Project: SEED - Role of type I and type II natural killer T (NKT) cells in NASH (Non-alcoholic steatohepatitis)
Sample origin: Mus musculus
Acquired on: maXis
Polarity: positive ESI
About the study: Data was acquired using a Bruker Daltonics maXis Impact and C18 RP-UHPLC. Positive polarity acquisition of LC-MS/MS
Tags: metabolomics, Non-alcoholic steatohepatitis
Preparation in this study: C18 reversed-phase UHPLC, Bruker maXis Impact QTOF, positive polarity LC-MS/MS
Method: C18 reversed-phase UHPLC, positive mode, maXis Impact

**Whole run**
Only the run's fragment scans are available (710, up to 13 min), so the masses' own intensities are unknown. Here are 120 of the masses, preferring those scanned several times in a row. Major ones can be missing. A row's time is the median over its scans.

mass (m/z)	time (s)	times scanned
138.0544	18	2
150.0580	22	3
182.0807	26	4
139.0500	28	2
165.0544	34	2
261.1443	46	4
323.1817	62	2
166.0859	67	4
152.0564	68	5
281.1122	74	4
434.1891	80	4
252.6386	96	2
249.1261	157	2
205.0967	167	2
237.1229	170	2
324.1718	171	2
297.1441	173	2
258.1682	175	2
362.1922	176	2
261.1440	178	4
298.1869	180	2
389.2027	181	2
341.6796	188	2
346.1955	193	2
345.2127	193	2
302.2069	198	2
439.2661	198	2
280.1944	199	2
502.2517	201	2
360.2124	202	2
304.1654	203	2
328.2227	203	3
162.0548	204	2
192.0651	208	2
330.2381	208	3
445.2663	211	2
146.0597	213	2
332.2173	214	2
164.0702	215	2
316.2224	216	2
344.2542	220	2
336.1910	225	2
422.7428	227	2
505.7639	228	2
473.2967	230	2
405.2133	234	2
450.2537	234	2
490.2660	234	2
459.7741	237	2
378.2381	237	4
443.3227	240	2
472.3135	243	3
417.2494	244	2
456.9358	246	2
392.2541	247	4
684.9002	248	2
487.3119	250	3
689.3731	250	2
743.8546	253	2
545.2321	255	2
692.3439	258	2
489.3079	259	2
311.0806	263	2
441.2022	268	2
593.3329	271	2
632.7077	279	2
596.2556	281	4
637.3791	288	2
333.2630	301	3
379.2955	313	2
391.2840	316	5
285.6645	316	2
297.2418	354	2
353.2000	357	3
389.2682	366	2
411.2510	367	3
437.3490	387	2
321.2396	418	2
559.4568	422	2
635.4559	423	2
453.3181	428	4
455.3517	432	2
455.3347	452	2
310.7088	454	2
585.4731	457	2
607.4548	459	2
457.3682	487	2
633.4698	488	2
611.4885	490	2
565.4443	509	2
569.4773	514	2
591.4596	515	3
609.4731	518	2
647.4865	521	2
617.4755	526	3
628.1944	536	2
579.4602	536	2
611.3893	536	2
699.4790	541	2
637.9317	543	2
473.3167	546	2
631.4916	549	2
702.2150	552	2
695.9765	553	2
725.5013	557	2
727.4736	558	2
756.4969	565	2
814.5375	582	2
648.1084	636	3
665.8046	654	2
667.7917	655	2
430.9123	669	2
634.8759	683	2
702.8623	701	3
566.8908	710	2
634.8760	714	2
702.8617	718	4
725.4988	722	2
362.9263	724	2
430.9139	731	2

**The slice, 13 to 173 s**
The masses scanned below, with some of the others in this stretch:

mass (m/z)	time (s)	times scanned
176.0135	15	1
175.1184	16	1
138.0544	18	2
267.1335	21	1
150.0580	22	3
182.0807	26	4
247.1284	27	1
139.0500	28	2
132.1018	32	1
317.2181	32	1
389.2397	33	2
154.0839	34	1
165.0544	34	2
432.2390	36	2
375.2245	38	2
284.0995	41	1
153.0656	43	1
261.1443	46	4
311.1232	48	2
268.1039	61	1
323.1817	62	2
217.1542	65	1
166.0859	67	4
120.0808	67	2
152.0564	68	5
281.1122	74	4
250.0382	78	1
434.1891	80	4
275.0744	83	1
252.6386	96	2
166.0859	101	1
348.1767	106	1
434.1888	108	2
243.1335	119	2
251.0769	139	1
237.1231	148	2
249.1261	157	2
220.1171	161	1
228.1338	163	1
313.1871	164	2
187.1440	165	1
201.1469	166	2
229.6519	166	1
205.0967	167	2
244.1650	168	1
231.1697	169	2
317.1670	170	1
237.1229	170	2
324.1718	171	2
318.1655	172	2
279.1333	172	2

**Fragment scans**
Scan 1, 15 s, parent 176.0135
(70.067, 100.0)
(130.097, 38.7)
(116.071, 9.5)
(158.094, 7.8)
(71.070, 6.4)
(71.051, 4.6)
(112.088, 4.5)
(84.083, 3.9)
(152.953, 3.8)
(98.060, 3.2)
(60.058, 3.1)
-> Likely inorganic or metal-containing ion. A better scan would help confirm this. Estimated probability 0.78.

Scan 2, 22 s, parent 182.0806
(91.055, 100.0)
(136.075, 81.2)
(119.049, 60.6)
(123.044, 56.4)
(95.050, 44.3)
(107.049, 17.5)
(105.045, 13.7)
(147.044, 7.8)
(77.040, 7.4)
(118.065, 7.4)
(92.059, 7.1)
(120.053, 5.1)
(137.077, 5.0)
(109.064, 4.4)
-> C9H11NO3, seen as [M+H]+. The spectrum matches Tyrosine, NC(Cc1ccc(O)cc1)C(=O)O (MSI level 2). Belongs to Organic acids and derivatives > Carboxylic acids and derivatives.
Annotated peaks:
m/z 147.044 C9H7O2+
m/z 136.075 C8H10NO+ tyrosine immonium
m/z 123.044 C7H7O2+
m/z 119.049 C8H7O+
m/z 118.065 C8H8N+
m/z 107.049 C7H7O+ hydroxybenzyl
m/z 95.050 C6H7O+ (piece *c1ccc(O)cc1)
m/z 91.055 C7H7+ benzyl/tropylium

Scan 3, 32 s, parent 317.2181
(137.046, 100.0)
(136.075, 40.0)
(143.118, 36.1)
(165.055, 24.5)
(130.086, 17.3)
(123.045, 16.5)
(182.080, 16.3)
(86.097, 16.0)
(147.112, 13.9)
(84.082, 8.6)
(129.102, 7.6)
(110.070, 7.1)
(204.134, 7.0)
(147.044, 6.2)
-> Likely formula C14H28N4O4 ([M+H]+, ion C14H29N4O4+). Estimated probability 0.96. Likely class: Polypeptides.
Annotated peaks:
m/z 204.134 C8H18N3O3+
m/z 165.055 C9H9O3+
m/z 147.112 C6H15N2O2+
m/z 147.044 C9H7O2+
m/z 143.118 C7H15N2O+
m/z 137.046 C5H5N4O+
m/z 136.075 C8H10NO+
m/z 130.086 C6H12NO2+
m/z 129.102 C6H13N2O+
m/z 123.045 C7H7O2+
m/z 110.070 C5H8N3+
m/z 86.097 C5H12N+
Ranked candidates for C14H28N4O4 [M+H]+:
glycylisoleucyllysine, CCC(C)C(NC(=O)CN)C(=O)NC(CCCCN)C(=O)O 0.06
leucylglycyllysine, CC(C)CC(N)C(=O)NCC(=O)NC(CCCCN)C(=O)O 0.03
isoleucylglycyllysine, CCC(C)C(N)C(=O)NCC(=O)NC(CCCCN)C(=O)O 0.03
none of these 0.88

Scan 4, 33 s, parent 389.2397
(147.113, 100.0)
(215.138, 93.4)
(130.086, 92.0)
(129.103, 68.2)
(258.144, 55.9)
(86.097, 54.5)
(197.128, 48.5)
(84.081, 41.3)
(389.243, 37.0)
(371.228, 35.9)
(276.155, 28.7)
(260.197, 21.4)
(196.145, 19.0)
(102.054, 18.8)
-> Likely formula C17H32N4O6 ([M+H]+, ion C17H33N4O6+). Estimated probability 0.86. Likely class: Polypeptides.
Annotated peaks:
m/z 389.243 C17H33N4O6+ (precursor)
m/z 371.228 C17H31N4O5+
m/z 276.155 C11H22N3O5+
m/z 260.197 C12H26N3O3+
m/z 258.144 C11H20N3O4+
m/z 215.138 C10H19N2O3+
m/z 197.128 C10H17N2O2+
m/z 196.145 C10H18N3O+
m/z 147.113 C6H15N2O2+
m/z 130.086 C6H12NO2+
m/z 129.103 C6H13N2O+
m/z 102.054 C4H8NO2+
m/z 86.097 C5H12N+
m/z 84.081 C5H10N+

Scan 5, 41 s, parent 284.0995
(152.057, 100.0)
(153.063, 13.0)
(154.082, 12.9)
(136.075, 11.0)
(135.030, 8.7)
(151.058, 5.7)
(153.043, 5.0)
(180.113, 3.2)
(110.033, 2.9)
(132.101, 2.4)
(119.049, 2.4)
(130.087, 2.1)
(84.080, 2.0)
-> Likely formula C10H13N5O5 ([M+H]+, ion C10H14N5O5+). Estimated probability 0.95. Likely class: Purine nucleosides.
Annotated peaks:
m/z 152.057 C5H6N5O+
m/z 136.075 C8H10NO+
m/z 135.030 C5H3N4O+
Ranked candidates for C10H13N5O5 [M+H]+:
Guanosine, Nc1nc2c(ncn2C2OC(CO)C(O)C2O)c(=O)[nH]1 0.41
none of these 0.59

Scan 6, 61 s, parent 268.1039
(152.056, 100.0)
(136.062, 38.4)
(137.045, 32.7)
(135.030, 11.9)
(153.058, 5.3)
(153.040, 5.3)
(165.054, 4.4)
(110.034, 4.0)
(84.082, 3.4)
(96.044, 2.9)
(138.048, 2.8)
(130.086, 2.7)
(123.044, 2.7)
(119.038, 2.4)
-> Likely formula C10H13N5O4 ([M+H]+, ion C10H14N5O4+). Estimated probability 0.97. Likely class: Purine nucleosides.
Annotated peaks:
m/z 153.040 C5H5N4O2+
m/z 152.056 C5H6N5O+
m/z 137.045 C5H5N4O+
m/z 136.062 C5H6N5+
m/z 135.030 C5H3N4O+
m/z 110.034 C4H4N3O+
Ranked candidates for C10H13N5O4 [M+H]+:
2'-Deoxyguanosine, N=c1nc(O)c2ncn(C3CC(O)C(CO)O3)c2[nH]1 0.14
none of these 0.86

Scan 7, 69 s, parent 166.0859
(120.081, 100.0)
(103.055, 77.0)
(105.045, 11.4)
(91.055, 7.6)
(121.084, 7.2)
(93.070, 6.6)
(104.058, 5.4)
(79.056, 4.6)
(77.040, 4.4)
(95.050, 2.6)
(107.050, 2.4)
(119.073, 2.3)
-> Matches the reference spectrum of Phenylalanine. Formula C9H11NO2, ion [M+H]+, structure O=C(O)C(N)Cc1ccccc1. (Organic acids and derivatives / Carboxylic acids and derivatives).
Annotated peaks:
m/z 103.055 C8H7+
m/z 95.050 C6H7O+
m/z 93.070 C7H9+ (piece *Cc1ccccc1)
m/z 91.055 C7H7+ benzyl/tropylium

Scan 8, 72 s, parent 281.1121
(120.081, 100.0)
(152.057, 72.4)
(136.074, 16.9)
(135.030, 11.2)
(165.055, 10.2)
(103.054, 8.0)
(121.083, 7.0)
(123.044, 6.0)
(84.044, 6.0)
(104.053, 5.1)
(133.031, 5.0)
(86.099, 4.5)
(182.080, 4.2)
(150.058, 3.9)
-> Tentative composition C13H17N2O5+. Estimated probability 0.72. Likely class: Carboxylic acids and derivatives. A better scan would help confirm this.
Annotated peaks:
m/z 165.055 C9H9O3+
m/z 135.030 C7H5NO2+•
m/z 123.044 C7H7O2+
m/z 103.054 C8H7+
m/z 84.044 C4H6NO+
Ranked candidates for C13H16N2O5 [M+H]+:
H-phe-asp-oh, NC(Cc1ccccc1)C(=O)NC(CC(=O)O)C(=O)O 0.29
none of these 0.71

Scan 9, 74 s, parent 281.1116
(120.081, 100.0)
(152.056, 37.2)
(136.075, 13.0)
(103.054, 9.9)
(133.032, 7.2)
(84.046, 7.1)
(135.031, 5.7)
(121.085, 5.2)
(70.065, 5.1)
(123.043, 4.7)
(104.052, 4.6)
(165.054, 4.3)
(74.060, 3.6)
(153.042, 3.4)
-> Likely formula C13H16N2O5 ([M+H]+, ion C13H17N2O5+). Estimated probability 0.72. Likely class: Carboxylic acids and derivatives.
Annotated peaks:
m/z 165.054 C9H9O3+
m/z 136.075 C8H10NO+
m/z 123.043 C7H7O2+
m/z 103.054 C8H7+
m/z 70.065 C4H8N+
Ranked candidates for C13H16N2O5 [M+H]+:
H-phe-asp-oh, NC(Cc1ccccc1)C(=O)NC(CC(=O)O)C(=O)O 0.46
none of these 0.54

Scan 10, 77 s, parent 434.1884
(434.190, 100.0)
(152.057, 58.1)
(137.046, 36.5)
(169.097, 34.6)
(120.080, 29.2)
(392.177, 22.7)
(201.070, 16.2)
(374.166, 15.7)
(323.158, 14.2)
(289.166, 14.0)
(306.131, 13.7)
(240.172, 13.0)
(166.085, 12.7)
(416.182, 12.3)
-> Likely formula C17H31N5O4S2 ([M+H]+, ion C17H32N5O4S2+). A better scan would help confirm this. Estimated probability 0.79.
Annotated peaks:
m/z 434.190 C17H32N5O4S2+ (precursor)
m/z 392.177 C15H30N5O3S2+
m/z 374.166 C15H28N5O2S2+
m/z 306.131 C12H24N3O2S2+
m/z 169.097 C8H13N2O2+

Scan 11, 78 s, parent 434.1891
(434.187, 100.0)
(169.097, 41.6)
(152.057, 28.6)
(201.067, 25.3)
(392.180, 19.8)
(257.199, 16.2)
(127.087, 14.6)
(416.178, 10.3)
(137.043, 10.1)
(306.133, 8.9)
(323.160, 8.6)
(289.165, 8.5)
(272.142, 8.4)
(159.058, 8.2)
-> Likely formula C17H31N5O4S2 ([M+H]+, ion C17H32N5O4S2+). A better scan would help confirm this. Estimated probability 0.75.
Annotated peaks:
m/z 434.187 C17H32N5O4S2+ (precursor)
m/z 416.178 C17H30N5O3S2+
m/z 272.142 C12H22N3O2S+
m/z 201.067 C6H11N5OS+•
m/z 169.097 C8H13N2O2+
m/z 159.058 C6H11N2OS+
m/z 127.087 C6H11N2O+

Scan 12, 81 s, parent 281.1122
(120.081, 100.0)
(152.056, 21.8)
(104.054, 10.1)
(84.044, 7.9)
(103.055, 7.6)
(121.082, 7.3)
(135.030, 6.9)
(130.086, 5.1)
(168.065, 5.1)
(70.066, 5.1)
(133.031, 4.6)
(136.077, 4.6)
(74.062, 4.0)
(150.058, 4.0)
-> Likely formula C13H16N2O5 ([M+H]+, ion C13H17N2O5+). Estimated probability 0.72. Likely class: Carboxylic acids and derivatives.
Annotated peaks:
m/z 168.065 C8H10NO3+
m/z 152.056 C4H10NO5+
m/z 130.086 C6H12NO2+
m/z 84.044 C4H6NO+
m/z 70.066 C4H8N+
Ranked candidates for C13H16N2O5 [M+H]+:
H-phe-asp-oh, NC(Cc1ccccc1)C(=O)NC(CC(=O)O)C(=O)O 0.46
none of these 0.54

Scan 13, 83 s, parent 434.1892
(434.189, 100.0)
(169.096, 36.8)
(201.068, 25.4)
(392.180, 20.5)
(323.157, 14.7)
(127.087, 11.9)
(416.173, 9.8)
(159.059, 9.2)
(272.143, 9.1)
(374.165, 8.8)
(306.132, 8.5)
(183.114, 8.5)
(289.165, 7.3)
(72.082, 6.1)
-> Likely formula C17H31N5O4S2 ([M+H]+, ion C17H32N5O4S2+). A better scan would help confirm this. Estimated probability 0.77.
Annotated peaks:
m/z 434.189 C17H32N5O4S2+ (precursor)
m/z 323.157 C12H27N4O2S2+
m/z 272.143 C12H22N3O2S+
m/z 201.068 C6H11N5OS+•
m/z 169.096 C8H13N2O2+
m/z 159.059 C6H11N2OS+
m/z 127.087 C6H11N2O+

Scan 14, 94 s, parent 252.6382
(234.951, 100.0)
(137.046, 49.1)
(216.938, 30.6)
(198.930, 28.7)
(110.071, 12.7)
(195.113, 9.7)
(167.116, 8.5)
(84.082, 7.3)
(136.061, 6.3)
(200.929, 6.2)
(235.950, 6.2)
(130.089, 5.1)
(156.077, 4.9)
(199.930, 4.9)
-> Likely inorganic or metal-containing ion. Estimated probability 0.80.

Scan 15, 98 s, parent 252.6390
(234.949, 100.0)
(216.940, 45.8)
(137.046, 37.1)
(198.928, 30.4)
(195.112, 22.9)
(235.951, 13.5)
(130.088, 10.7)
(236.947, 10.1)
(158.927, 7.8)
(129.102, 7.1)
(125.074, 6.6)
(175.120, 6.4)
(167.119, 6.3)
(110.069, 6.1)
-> Likely inorganic or metal-containing ion. Estimated probability 0.80.

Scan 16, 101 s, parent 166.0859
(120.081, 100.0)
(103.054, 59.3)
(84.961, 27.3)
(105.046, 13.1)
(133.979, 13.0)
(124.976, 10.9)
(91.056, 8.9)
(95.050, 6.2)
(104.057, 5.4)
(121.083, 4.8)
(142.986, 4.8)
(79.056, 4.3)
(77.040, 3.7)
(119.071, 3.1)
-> [M+H]+ of C9H11NO2, probably Phenylalanine, NC(Cc1ccccc1)C(=O)O. A better scan would help confirm this. Estimated probability 0.84.
Annotated peaks:
m/z 103.054 C8H7+
m/z 95.050 C6H7O+
Ranked candidates for C9H11NO2 [M+H]+:
Phenylalanine, NC(Cc1ccccc1)C(=O)O 0.84
none of these 0.16

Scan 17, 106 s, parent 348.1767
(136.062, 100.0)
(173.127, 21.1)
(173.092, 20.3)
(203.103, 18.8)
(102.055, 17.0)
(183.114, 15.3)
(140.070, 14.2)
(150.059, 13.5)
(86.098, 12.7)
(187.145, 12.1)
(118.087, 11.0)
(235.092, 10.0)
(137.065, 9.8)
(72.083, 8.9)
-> Fragments with one fitting formula: 173.092 C7H13N2O3+, 140.070 C7H10NO2+, 136.062 C5H6N5+, 118.087 C5H12NO2+, 102.055 C4H8NO2+. Commonly read as 136.062 (protonated adenine), though other structures fit.

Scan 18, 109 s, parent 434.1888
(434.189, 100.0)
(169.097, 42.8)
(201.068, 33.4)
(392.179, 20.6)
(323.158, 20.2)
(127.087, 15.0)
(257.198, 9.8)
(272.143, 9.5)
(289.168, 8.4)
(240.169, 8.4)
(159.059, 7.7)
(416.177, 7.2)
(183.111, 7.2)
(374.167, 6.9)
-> Likely formula C17H31N5O4S2 ([M+H]+, ion C17H32N5O4S2+). Estimated probability 0.83. Likely class: Carboxylic acids and derivatives.
Annotated peaks:
m/z 434.189 C17H32N5O4S2+ (precursor)
m/z 416.177 C17H30N5O3S2+
m/z 392.179 C15H30N5O3S2+
m/z 374.167 C15H28N5O2S2+
m/z 323.158 C12H27N4O2S2+
m/z 289.168 C12H25N4O2S+
m/z 272.143 C12H22N3O2S+
m/z 257.198 C12H25N4O2+
m/z 201.068 C6H11N5OS+•
m/z 183.111 C7H13N5O+•
m/z 169.097 C8H13N2O2+
m/z 159.059 C6H11N2OS+
m/z 127.087 C6H11N2O+

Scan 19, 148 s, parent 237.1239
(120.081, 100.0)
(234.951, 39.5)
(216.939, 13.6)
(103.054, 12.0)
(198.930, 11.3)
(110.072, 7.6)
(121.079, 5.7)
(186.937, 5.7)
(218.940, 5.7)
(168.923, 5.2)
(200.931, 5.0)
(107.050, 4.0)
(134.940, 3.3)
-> Likely formula C12H16N2O3 ([M+H]+, ion C12H17N2O3+). A better scan would help confirm this. Estimated probability 0.74.
Annotated peaks:
m/z 103.054 C8H7+

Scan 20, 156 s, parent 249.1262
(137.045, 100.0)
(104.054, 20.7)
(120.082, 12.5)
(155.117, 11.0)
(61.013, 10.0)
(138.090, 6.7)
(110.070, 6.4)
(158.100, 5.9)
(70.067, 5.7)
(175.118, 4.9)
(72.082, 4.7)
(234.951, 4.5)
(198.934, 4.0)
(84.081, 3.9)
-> Fragments with one fitting formula: 155.117 C8H15N2O+.

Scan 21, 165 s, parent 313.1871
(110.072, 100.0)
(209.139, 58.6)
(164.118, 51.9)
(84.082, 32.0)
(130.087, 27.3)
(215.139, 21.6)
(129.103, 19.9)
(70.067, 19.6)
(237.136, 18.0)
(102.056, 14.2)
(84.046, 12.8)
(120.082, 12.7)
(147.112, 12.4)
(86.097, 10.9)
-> Tentative composition C14H25N4O4+. This ion alone may not settle the call. Estimated probability 0.55.
Annotated peaks:
m/z 237.136 C13H19NO3+•
m/z 215.139 C10H19N2O3+
m/z 209.139 C10H17N4O+
m/z 164.118 C9H14N3+
m/z 147.112 C6H15N2O2+
m/z 129.103 C6H13N2O+
m/z 110.072 C5H8N3+
m/z 102.056 C4H8NO2+
m/z 86.097 C5H12N+

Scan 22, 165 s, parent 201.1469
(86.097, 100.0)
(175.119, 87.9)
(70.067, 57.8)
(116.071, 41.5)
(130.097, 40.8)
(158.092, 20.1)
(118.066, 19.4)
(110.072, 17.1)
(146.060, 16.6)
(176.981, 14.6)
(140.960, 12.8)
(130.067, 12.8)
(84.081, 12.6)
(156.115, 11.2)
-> Fragments with one fitting formula: 158.092 C6H12N3O2+, 130.097 C5H12N3O+.

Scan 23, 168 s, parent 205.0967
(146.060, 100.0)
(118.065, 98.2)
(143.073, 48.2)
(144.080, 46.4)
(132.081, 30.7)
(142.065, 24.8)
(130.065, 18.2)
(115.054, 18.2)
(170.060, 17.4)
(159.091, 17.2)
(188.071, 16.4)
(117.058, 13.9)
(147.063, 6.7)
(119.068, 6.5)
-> [M+H]+, C11H12N2O2, NC(Cc1c[nH]c2ccccc12)C(=O)O, Tryptophan [level 2]. Belongs to Organoheterocyclic compounds > Indoles and derivatives.
Annotated peaks:
m/z 188.071 C11H10NO2+
m/z 170.060 C11H8NO+
m/z 159.091 C10H11N2+ tryptophan immonium
m/z 146.060 C9H8NO+
m/z 144.080 C10H10N+
m/z 143.073 C10H9N+•
m/z 142.065 C10H8N+
m/z 132.081 C9H10N+ (piece *Cc1c[nH]c2ccccc12)
m/z 130.065 C9H8N+ indolylmethyl (quinolinium)
m/z 118.065 C8H8N+ (piece *c1c[nH]c2ccccc12)
m/z 115.054 C9H7+

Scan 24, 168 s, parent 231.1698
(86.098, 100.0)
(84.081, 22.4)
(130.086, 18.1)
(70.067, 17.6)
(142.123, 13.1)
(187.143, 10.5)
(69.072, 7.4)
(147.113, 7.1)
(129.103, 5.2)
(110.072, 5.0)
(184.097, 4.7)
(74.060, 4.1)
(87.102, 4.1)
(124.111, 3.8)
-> Composition C11H23N2O3+; not identified further. A better scan would help confirm this.

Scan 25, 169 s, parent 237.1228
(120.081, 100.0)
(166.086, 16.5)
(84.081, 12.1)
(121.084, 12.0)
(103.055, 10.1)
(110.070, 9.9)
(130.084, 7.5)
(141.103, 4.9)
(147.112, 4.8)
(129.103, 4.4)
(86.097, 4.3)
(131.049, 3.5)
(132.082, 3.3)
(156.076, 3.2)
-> Likely formula C12H16N2O3 ([M+H]+, ion C12H17N2O3+). Estimated probability 0.91. Likely class: Carboxylic acids and derivatives. A better scan would help confirm this.
Annotated peaks:
m/z 166.086 C9H12NO2+
m/z 141.103 C7H13N2O+
m/z 103.055 C8H7+
m/z 86.097 C5H12N+
m/z 84.081 C5H10N+
Ranked candidates for C12H16N2O3 [M+H]+:
Ala-phe, CC(N)C(=O)NC(Cc1ccccc1)C(=O)O 0.10
none of these 0.90

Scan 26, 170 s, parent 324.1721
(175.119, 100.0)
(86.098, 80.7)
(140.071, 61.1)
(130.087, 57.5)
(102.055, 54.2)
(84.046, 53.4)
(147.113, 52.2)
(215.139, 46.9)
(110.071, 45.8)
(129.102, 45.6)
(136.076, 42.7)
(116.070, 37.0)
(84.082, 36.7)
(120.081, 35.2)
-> Fragments with one fitting formula: 147.113 C6H15N2O2+, 136.076 C8H10NO+, 129.102 C6H13N2O+, 110.071 C5H8N3+, 102.055 C4H8NO2+. Commonly read as 136.076 (tyrosine immonium), 110.071 (histidine immonium), though other structures fit.

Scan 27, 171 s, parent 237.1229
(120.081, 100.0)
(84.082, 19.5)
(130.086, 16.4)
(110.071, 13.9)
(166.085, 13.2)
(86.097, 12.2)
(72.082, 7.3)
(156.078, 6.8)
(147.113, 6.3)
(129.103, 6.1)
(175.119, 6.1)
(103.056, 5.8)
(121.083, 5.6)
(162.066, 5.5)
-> Likely formula C12H16N2O3 ([M+H]+, ion C12H17N2O3+). Estimated probability 0.92. Likely class: Carboxylic acids and derivatives.
Annotated peaks:
m/z 130.086 C6H12NO2+
m/z 129.103 C6H13N2O+
m/z 86.097 C5H12N+
Ranked candidates for C12H16N2O3 [M+H]+:
Ala-phe, CC(N)C(=O)NC(Cc1ccccc1)C(=O)O 0.11
none of these 0.89

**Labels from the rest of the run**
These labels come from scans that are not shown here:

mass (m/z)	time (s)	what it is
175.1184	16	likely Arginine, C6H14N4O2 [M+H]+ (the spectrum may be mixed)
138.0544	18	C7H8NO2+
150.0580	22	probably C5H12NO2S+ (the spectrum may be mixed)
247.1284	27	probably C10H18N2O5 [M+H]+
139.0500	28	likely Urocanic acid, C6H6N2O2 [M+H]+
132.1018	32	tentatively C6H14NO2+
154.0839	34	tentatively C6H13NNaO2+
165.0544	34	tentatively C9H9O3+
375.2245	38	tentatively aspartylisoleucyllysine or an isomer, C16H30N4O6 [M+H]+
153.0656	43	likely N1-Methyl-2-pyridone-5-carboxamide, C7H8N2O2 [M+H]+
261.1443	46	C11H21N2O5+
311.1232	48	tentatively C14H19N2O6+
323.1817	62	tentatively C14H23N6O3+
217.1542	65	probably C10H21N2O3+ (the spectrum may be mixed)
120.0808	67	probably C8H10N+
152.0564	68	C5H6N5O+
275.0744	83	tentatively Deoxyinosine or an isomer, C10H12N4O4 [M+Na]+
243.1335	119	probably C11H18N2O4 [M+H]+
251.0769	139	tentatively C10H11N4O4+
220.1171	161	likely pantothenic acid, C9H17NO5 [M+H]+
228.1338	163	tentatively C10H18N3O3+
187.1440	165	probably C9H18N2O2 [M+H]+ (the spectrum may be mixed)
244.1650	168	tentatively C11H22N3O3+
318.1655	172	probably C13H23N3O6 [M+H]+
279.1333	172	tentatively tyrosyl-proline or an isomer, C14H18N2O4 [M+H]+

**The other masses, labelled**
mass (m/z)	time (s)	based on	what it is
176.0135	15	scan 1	probably an inorganic or metal-containing ion
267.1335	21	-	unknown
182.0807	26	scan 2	putatively Tyrosine, C9H11NO3 [M+H]+
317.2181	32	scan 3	probably C14H28N4O4 [M+H]+
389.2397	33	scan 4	probably C17H32N4O6 [M+H]+
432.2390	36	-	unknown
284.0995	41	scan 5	probably C10H13N5O5 [M+H]+
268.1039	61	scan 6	probably C10H13N5O4 [M+H]+
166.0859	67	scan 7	putatively Phenylalanine, C9H11NO2 [M+H]+
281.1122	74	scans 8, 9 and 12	probably C13H16N2O5 [M+H]+
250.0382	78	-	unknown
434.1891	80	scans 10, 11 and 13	probably C17H31N5O4S2 [M+H]+
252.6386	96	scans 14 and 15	probably an inorganic or metal-containing ion
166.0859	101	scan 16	likely Phenylalanine, C9H11NO2 [M+H]+
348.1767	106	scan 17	unknown
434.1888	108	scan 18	probably C17H31N5O4S2 [M+H]+
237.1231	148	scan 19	probably C12H16N2O3 [M+H]+
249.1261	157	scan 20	unknown
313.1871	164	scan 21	tentatively C14H25N4O4+
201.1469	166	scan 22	unknown
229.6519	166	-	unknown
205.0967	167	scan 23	putatively Tryptophan, C11H12N2O2 [M+H]+
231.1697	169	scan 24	probably C11H23N2O3+
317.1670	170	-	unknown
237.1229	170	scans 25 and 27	probably C12H16N2O3 [M+H]+
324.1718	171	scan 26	unknown